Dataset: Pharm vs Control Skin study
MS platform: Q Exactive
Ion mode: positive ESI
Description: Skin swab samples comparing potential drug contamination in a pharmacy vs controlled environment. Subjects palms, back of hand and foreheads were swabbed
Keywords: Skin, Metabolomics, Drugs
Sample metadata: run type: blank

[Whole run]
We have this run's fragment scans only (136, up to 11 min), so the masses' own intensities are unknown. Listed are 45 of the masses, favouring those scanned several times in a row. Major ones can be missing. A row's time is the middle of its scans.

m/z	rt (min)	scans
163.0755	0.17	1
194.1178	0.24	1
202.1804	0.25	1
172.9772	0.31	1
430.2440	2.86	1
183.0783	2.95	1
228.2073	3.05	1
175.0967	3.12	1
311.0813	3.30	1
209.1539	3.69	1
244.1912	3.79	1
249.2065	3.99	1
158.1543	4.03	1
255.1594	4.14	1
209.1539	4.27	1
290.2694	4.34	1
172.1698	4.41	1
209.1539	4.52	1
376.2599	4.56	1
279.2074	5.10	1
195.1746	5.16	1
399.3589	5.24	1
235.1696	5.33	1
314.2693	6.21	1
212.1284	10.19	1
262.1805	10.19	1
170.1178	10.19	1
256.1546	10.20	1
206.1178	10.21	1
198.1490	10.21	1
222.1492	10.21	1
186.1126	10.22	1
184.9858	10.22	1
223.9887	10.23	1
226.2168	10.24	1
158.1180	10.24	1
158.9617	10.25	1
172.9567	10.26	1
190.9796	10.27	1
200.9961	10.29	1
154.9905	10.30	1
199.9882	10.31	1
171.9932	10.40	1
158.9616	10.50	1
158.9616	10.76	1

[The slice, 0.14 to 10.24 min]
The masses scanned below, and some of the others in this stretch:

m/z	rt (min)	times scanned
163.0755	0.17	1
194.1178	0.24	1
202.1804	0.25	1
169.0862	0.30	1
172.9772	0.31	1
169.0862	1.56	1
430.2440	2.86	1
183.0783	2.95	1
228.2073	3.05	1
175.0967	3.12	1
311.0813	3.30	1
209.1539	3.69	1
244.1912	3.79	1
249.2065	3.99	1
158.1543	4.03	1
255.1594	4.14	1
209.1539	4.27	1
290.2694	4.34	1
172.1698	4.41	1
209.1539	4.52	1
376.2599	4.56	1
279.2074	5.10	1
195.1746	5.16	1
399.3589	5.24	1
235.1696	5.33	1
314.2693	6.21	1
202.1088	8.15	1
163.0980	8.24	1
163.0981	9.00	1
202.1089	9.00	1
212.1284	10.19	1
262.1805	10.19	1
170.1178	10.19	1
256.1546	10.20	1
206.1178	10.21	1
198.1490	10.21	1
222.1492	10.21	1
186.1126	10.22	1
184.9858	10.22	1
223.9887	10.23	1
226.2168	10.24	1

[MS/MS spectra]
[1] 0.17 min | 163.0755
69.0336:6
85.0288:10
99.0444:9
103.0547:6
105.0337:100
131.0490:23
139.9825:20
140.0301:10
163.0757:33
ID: Ion formula C10H11O2+; adduct and structure open.
Peaks: m/z 163.0757 precursor; m/z 131.0490 C9H7O+ (CH4O lost); m/z 105.0337 C7H5O+ (C3H6O lost); m/z 103.0547 C8H7+ (C2H4O2 lost); m/z 99.0444 C5H7O2+ (C5H4 lost); m/z 85.0288 C4H5O2+ (C6H6 lost); m/z 69.0336 C4H5O+ (C6H6O lost)

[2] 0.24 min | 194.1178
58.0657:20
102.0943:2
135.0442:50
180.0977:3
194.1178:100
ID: C11H16NO2+; most likely C11H15NO2 as [M+H]+. No structure assigned.
Ranked candidates for C11H15NO2 [M+H]+: 28% 1,3-Benzodioxolylbutanamine, CCC(N)Cc1ccc2c(c1)OCO2; 5% 3-[[ethyl(methyl)amino]methyl]benzoic acid, CCN(C)Cc1cccc(C(=O)O)c1; 67% other
Peaks: m/z 194.1178 precursor; m/z 135.0442 C8H7O2+ (C3H9N lost); m/z 58.0657 C3H8N+ (C8H8O2 lost)

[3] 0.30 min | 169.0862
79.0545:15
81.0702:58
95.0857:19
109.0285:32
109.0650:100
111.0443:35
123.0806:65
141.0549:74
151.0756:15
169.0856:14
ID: C9H13O3+; most likely C9H12O3 as [M+H]+. No structure assigned.
Ranked candidates for C9H12O3 [M+H]+: 24% 3-methyl-2-(3-oxobutyl)-2H-furan-5-one, CC(=O)CCC1OC(=O)C=C1C; 8% CC(=O)CCC1=C(C)COC1=O (in silico); 5% 3,5-dimethyl-5-(2-oxopropyl)furan-2-one, CC(=O)CC1(C)C=C(C)C(=O)O1; 3% 2-(3-oxobutyl)cyclopentane-1,3-dione, CC(=O)CCC1C(=O)CCC1=O; 60% other
Peaks: m/z 169.0856 precursor; m/z 151.0756 C9H11O2+ (H2O lost); m/z 141.0549 C7H9O3+ (C2H4 lost); m/z 123.0806 C8H11O+ (CH2O2 lost); m/z 111.0443 C6H7O2+ (C3H6O lost); m/z 109.0650 C7H9O+ (C2H4O2 lost); m/z 109.0285 C6H5O2+ (C3H8O lost); m/z 95.0857 C7H11+ (C2H2O3 lost); m/z 81.0702 C6H9+ (C3H4O3 lost); m/z 79.0545 C6H7+ (C3H6O3 lost)

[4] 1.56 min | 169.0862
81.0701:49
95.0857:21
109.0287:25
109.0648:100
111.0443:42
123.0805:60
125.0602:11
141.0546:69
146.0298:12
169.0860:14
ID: C9H13O3+; most likely C9H12O3 as [M+H]+. No structure assigned.
Ranked candidates for C9H12O3 [M+H]+: 24% 3-methyl-2-(3-oxobutyl)-2H-furan-5-one, CC(=O)CCC1OC(=O)C=C1C; 8% CC(=O)CCC1=C(C)COC1=O (in silico); 5% 3,5-dimethyl-5-(2-oxopropyl)furan-2-one, CC(=O)CC1(C)C=C(C)C(=O)O1; 3% 2-(3-oxobutyl)cyclopentane-1,3-dione, CC(=O)CCC1C(=O)CCC1=O; 60% other
Peaks: m/z 169.0860 precursor; m/z 141.0546 C7H9O3+ (C2H4 lost); m/z 125.0602 C7H9O2+ (C2H4O lost); m/z 123.0805 C8H11O+ (CH2O2 lost); m/z 111.0443 C6H7O2+ (C3H6O lost); m/z 109.0648 C7H9O+ (C2H4O2 lost); m/z 109.0287 C6H5O2+ (C3H8O lost); m/z 95.0857 C7H11+ (C2H2O3 lost); m/z 81.0701 C6H9+ (C3H4O3 lost)

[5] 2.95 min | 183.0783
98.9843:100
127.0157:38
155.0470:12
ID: C6H15O4P, seen as [M+H]+; assigned to Triethyl phosphate, CCOP(=O)(OCC)OCC.
Ranked candidates for C6H15O4P [M+H]+: 98% Triethyl phosphate, CCOP(=O)(OCC)OCC; 2% other
Peaks: m/z 155.0470 C4H12O4P+ (C2H4 lost); m/z 127.0157 C2H8O4P+ (C4H8 lost); m/z 98.9843 H4O4P+ (C6H12 lost)

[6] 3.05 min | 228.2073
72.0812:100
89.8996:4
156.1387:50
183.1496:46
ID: Ion formula C12H26N3O+; adduct and structure open.
Peaks: m/z 183.1496 C10H19N2O+ (C2H7N lost); m/z 156.1387 C9H18NO+ (C3H8N2 lost); m/z 72.0812 C4H10N+ (C8H16N2O lost)

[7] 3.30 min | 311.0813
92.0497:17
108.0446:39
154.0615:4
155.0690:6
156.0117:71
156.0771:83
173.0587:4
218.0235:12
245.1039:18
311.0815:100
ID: Level 2: Sulfadimethoxine | C12H14N4O4S | [M+H]+ | COc1cc(NS(=O)(=O)c2ccc(N)cc2)nc(OC)n1 Ambiguous: Sulfadoxine (COc1ncnc(NS(=O)(=O)c2ccc(N)cc2)c1OC) fits too.
Peaks: m/z 311.0815 precursor; m/z 245.1039 C12H13N4O2+ (H2O2S lost); m/z 218.0235 C6H8N3O4S+ (C6H7N lost); m/z 156.0771 C6H10N3O2+ (C6H5NO2S lost); m/z 156.0117 C6H6NO2S+ (C6H9N3O2 lost); m/z 154.0615 C6H8N3O2+ (C6H7NO2S lost); m/z 108.0446 C6H6NO+; m/z 92.0497 C6H6N+

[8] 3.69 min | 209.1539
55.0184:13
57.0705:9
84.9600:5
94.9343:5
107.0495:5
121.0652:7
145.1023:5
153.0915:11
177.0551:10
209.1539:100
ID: Ion formula C13H21O2+; adduct and structure open.
Ranked candidates for C13H20O2 [M+H]+: 13% 1-(2-methoxyethyl)-4-[(2-methylpropan-2-yl)oxy]benzene, COCCc1ccc(OC(C)(C)C)cc1; 87% other
Peaks: m/z 209.1539 precursor; m/z 153.0915 C9H13O2+ (C4H8 lost); m/z 145.1023 C11H13+; m/z 121.0652 C8H9O+ (C5H12O lost); m/z 107.0495 C7H7O+ (C6H14O lost); m/z 57.0705 C4H9+ (C9H12O2 lost); m/z 55.0184 C3H3O+ (C10H18O lost)

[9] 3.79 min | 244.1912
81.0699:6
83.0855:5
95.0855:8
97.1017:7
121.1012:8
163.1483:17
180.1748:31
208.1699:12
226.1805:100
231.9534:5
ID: C13H26NO3+; most likely C13H25NO3 as [M+H]+. No structure assigned.
Ranked candidates for C13H25NO3 [M+H]+: 21% 13-amino-13-oxotridecanoic acid, NC(=O)CCCCCCCCCCCC(=O)O (in silico); 79% other
Peaks: m/z 226.1805 C13H24NO2+ (H2O lost); m/z 208.1699 C13H22NO+ (2 H2O lost); m/z 180.1748 C12H22N+ (CH2O2 + H2O lost); m/z 163.1483 C12H19+; m/z 121.1012 C9H13+; m/z 97.1017 C7H13+ (C6H13NO3 lost); m/z 95.0855 C7H11+ (C6H15NO3 lost); m/z 83.0855 C6H11+ (C7H15NO3 lost); m/z 81.0699 C6H9+ (C7H17NO3 lost)

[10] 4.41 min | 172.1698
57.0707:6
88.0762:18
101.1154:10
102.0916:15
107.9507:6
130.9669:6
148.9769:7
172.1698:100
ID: C10H22NO+; most likely C10H21NO as [M+H]+. No structure assigned.
Ranked candidates for C10H21NO [M+H]+: 12% Decanamide, CCCCCCCCCC(N)=O; 7% N,N-Dimethyloctanamide, CCCCCCCC(=O)N(C)C; 81% other
Peaks: m/z 172.1698 precursor; m/z 102.0916 C5H12NO+ (C5H10 lost); m/z 88.0762 C4H10NO+ (C6H12 lost); m/z 57.0707 C4H9+ (C6H13NO lost)

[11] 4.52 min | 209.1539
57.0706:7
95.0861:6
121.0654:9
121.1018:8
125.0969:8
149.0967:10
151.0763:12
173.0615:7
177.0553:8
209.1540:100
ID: Ion formula C13H21O2+; adduct and structure open.
Peaks: m/z 209.1540 precursor; m/z 151.0763 C9H11O2+ (C4H10 lost); m/z 149.0967 C10H13O+ (C3H8O lost); m/z 125.0969 C8H13O+ (C5H8O lost); m/z 121.1018 C9H13+ (C4H8O2 lost); m/z 121.0654 C8H9O+ (C5H12O lost); m/z 95.0861 C7H11+ (C6H10O2 lost); m/z 57.0706 C4H9+ (C9H12O2 lost)

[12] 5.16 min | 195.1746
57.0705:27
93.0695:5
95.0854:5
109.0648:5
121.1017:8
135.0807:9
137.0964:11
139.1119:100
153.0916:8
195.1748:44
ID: Ion formula C13H23O+; adduct and structure open.
Peaks: m/z 195.1748 precursor; m/z 139.1119 C9H15O+ (C4H8 lost); m/z 137.0964 C9H13O+ (C4H10 lost); m/z 121.1017 C9H13+ (C4H10O lost); m/z 109.0648 C7H9O+ (C6H14 lost); m/z 95.0854 C7H11+ (C6H12O lost); m/z 93.0695 C7H9+ (C6H14O lost); m/z 57.0705 C4H9+ (C9H14O lost)

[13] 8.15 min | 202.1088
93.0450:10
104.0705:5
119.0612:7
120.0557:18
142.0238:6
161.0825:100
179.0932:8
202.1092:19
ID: Ion formula C10H12N5+; adduct and structure open.
Peaks: m/z 202.1092 precursor; m/z 161.0825 C8H9N4+ (C2H3N lost); m/z 120.0557 C6H6N3+ (C4H6N2 lost); m/z 119.0612 C7H7N2+ (C3H5N3 lost); m/z 93.0450 C5H5N2+ (C5H7N3 lost)

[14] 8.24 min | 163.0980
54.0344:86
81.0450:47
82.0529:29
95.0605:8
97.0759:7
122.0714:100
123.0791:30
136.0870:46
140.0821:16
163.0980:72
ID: Ion formula C8H11N4+; adduct and structure open.
Peaks: m/z 163.0980 precursor; m/z 136.0870 C7H10N3+ (HCN lost); m/z 123.0791 C6H9N3+•; m/z 122.0714 C6H8N3+ (C2H3N lost); m/z 97.0759 C5H9N2+ (C3H2N2 lost); m/z 95.0605 C5H7N2+ (C3H4N2 lost); m/z 81.0450 C4H5N2+ (C4H6N2 lost); m/z 54.0344 C3H4N+ (C5H7N3 lost)

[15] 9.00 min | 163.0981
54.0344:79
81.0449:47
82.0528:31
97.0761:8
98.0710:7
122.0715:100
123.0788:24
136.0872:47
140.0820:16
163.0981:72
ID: Ion formula C8H11N4+; adduct and structure open.
Peaks: m/z 163.0981 precursor; m/z 136.0872 C7H10N3+ (HCN lost); m/z 123.0788 C6H9N3+•; m/z 122.0715 C6H8N3+ (C2H3N lost); m/z 98.0710 C4H8N3+ (C4H3N lost); m/z 97.0761 C5H9N2+ (C3H2N2 lost); m/z 81.0449 C4H5N2+ (C4H6N2 lost); m/z 54.0344 C3H4N+ (C5H7N3 lost)

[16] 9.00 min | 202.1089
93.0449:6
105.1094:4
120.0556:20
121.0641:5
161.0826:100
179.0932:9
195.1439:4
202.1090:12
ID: Ion formula C10H12N5+; adduct and structure open.
Peaks: m/z 202.1090 precursor; m/z 161.0826 C8H9N4+ (C2H3N lost); m/z 120.0556 C6H6N3+ (C4H6N2 lost); m/z 93.0449 C5H5N2+ (C5H7N3 lost)

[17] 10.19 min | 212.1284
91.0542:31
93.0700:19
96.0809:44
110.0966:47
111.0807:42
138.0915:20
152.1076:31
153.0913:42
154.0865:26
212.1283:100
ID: Ion formula C11H18NO3+; adduct and structure open.
Peaks: m/z 212.1283 precursor; m/z 154.0865 C8H12NO2+ (C3H6O lost); m/z 153.0913 C9H13O2+ (C2H5NO lost); m/z 152.1076 C9H14NO+ (C2H4O2 lost); m/z 138.0915 C8H12NO+ (C3H6O2 lost); m/z 111.0807 C7H11O+ (C4H7NO2 lost); m/z 110.0966 C7H12N+ (C4H6O3 lost); m/z 96.0809 C6H10N+ (C5H8O3 lost); m/z 93.0700 C7H9+ (C4H9NO3 lost); m/z 91.0542 C7H7+ (C4H11NO3 lost)

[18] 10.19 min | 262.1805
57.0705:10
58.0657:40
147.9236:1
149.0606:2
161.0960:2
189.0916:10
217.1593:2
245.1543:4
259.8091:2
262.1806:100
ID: Ion formula C16H24NO2+; adduct and structure open.
Peaks: m/z 262.1806 precursor; m/z 245.1543 C16H21O2+ (NH3 lost); m/z 217.1593 C15H21O+ (CH3NO lost); m/z 189.0916 C12H13O2+ (C4H11N lost); m/z 161.0960 C11H13O+ (C5H11NO lost); m/z 149.0606 C9H9O2+ (C7H15N lost); m/z 58.0657 C3H8N+; m/z 57.0705 C4H9+

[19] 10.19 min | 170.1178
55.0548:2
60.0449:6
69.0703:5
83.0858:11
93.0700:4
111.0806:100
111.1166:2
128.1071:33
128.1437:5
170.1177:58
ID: Ion formula C9H16NO2+; adduct and structure open.
Peaks: m/z 170.1177 precursor; m/z 128.1071 C7H14NO+ (C2H2O lost); m/z 111.0806 C7H11O+ (C2H5NO lost); m/z 93.0700 C7H9+ (C2H7NO2 lost); m/z 83.0858 C6H11+ (C3H5NO2 lost); m/z 69.0703 C5H9+ (C4H7NO2 lost); m/z 60.0449 C2H6NO+ (C7H10O lost)

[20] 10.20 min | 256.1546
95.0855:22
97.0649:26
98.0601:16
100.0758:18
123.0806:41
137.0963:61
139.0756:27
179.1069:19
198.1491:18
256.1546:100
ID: Ion formula probably C13H22NO4+.
Peaks: m/z 256.1546 precursor; m/z 198.1491 C11H20NO2+ (C2H2O2 lost); m/z 179.1069 C11H15O2+ (C2H7NO2 lost); m/z 139.0756 C8H11O2+ (C5H11NO2 lost); m/z 137.0963 C9H13O+ (C4H9NO3 lost); m/z 123.0806 C8H11O+ (C5H11NO3 lost); m/z 100.0758 C5H10NO+ (C8H12O3 lost); m/z 98.0601 C5H8NO+ (C8H14O3 lost); m/z 97.0649 C6H9O+ (C7H13NO3 lost); m/z 95.0855 C7H11+ (C6H11NO4 lost)

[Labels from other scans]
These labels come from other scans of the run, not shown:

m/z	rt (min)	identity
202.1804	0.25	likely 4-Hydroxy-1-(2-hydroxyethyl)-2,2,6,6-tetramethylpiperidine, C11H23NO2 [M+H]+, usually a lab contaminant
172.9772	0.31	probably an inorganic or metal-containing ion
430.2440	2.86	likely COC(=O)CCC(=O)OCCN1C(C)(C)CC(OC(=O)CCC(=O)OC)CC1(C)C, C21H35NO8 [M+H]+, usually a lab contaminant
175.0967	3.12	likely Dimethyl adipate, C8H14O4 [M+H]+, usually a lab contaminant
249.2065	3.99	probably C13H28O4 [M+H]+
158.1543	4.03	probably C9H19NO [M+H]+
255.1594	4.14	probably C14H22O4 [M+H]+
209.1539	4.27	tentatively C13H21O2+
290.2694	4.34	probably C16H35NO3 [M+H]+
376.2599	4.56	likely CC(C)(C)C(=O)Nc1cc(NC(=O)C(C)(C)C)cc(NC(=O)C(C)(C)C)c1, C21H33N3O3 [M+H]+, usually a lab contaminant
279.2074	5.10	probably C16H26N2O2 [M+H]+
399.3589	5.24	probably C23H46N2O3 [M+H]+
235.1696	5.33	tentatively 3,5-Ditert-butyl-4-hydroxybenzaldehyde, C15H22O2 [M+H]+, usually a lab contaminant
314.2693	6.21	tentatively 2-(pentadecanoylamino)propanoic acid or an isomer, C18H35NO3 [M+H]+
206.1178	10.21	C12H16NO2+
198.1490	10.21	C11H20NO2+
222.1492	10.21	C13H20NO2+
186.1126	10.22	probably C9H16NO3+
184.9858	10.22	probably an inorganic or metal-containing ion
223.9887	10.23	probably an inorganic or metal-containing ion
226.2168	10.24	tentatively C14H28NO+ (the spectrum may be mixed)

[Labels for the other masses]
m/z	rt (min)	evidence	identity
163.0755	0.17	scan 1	C10H11O2+
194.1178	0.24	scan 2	probably C11H15NO2 [M+H]+
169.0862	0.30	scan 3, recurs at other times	probably C9H12O3 [M+H]+ (perhaps background, or a peak's tail)
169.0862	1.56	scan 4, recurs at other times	probably C9H12O3 [M+H]+ (perhaps background, or a peak's tail)
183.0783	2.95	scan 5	Triethyl phosphate, C6H15O4P [M+H]+, usually a lab contaminant
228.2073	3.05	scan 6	C12H26N3O+
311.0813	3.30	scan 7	putatively Sulfadimethoxine or an isomer, C12H14N4O4S [M+H]+, often an added standard
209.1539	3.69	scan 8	C13H21O2+
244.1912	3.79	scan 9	probably C13H25NO3 [M+H]+
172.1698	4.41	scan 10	probably C10H21NO [M+H]+
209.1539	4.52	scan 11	C13H21O2+
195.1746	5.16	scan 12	C13H23O+
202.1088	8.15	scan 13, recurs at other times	C10H12N5+ (perhaps background, or a peak's tail)
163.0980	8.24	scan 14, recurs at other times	C8H11N4+ (perhaps background, or a peak's tail)
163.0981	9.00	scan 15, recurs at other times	C8H11N4+ (perhaps background, or a peak's tail)
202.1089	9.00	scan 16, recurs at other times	C10H12N5+ (perhaps background, or a peak's tail)
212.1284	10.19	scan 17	C11H18NO3+
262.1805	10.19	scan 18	C16H24NO2+
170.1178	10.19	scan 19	C9H16NO2+
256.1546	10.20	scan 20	tentatively C13H22NO4+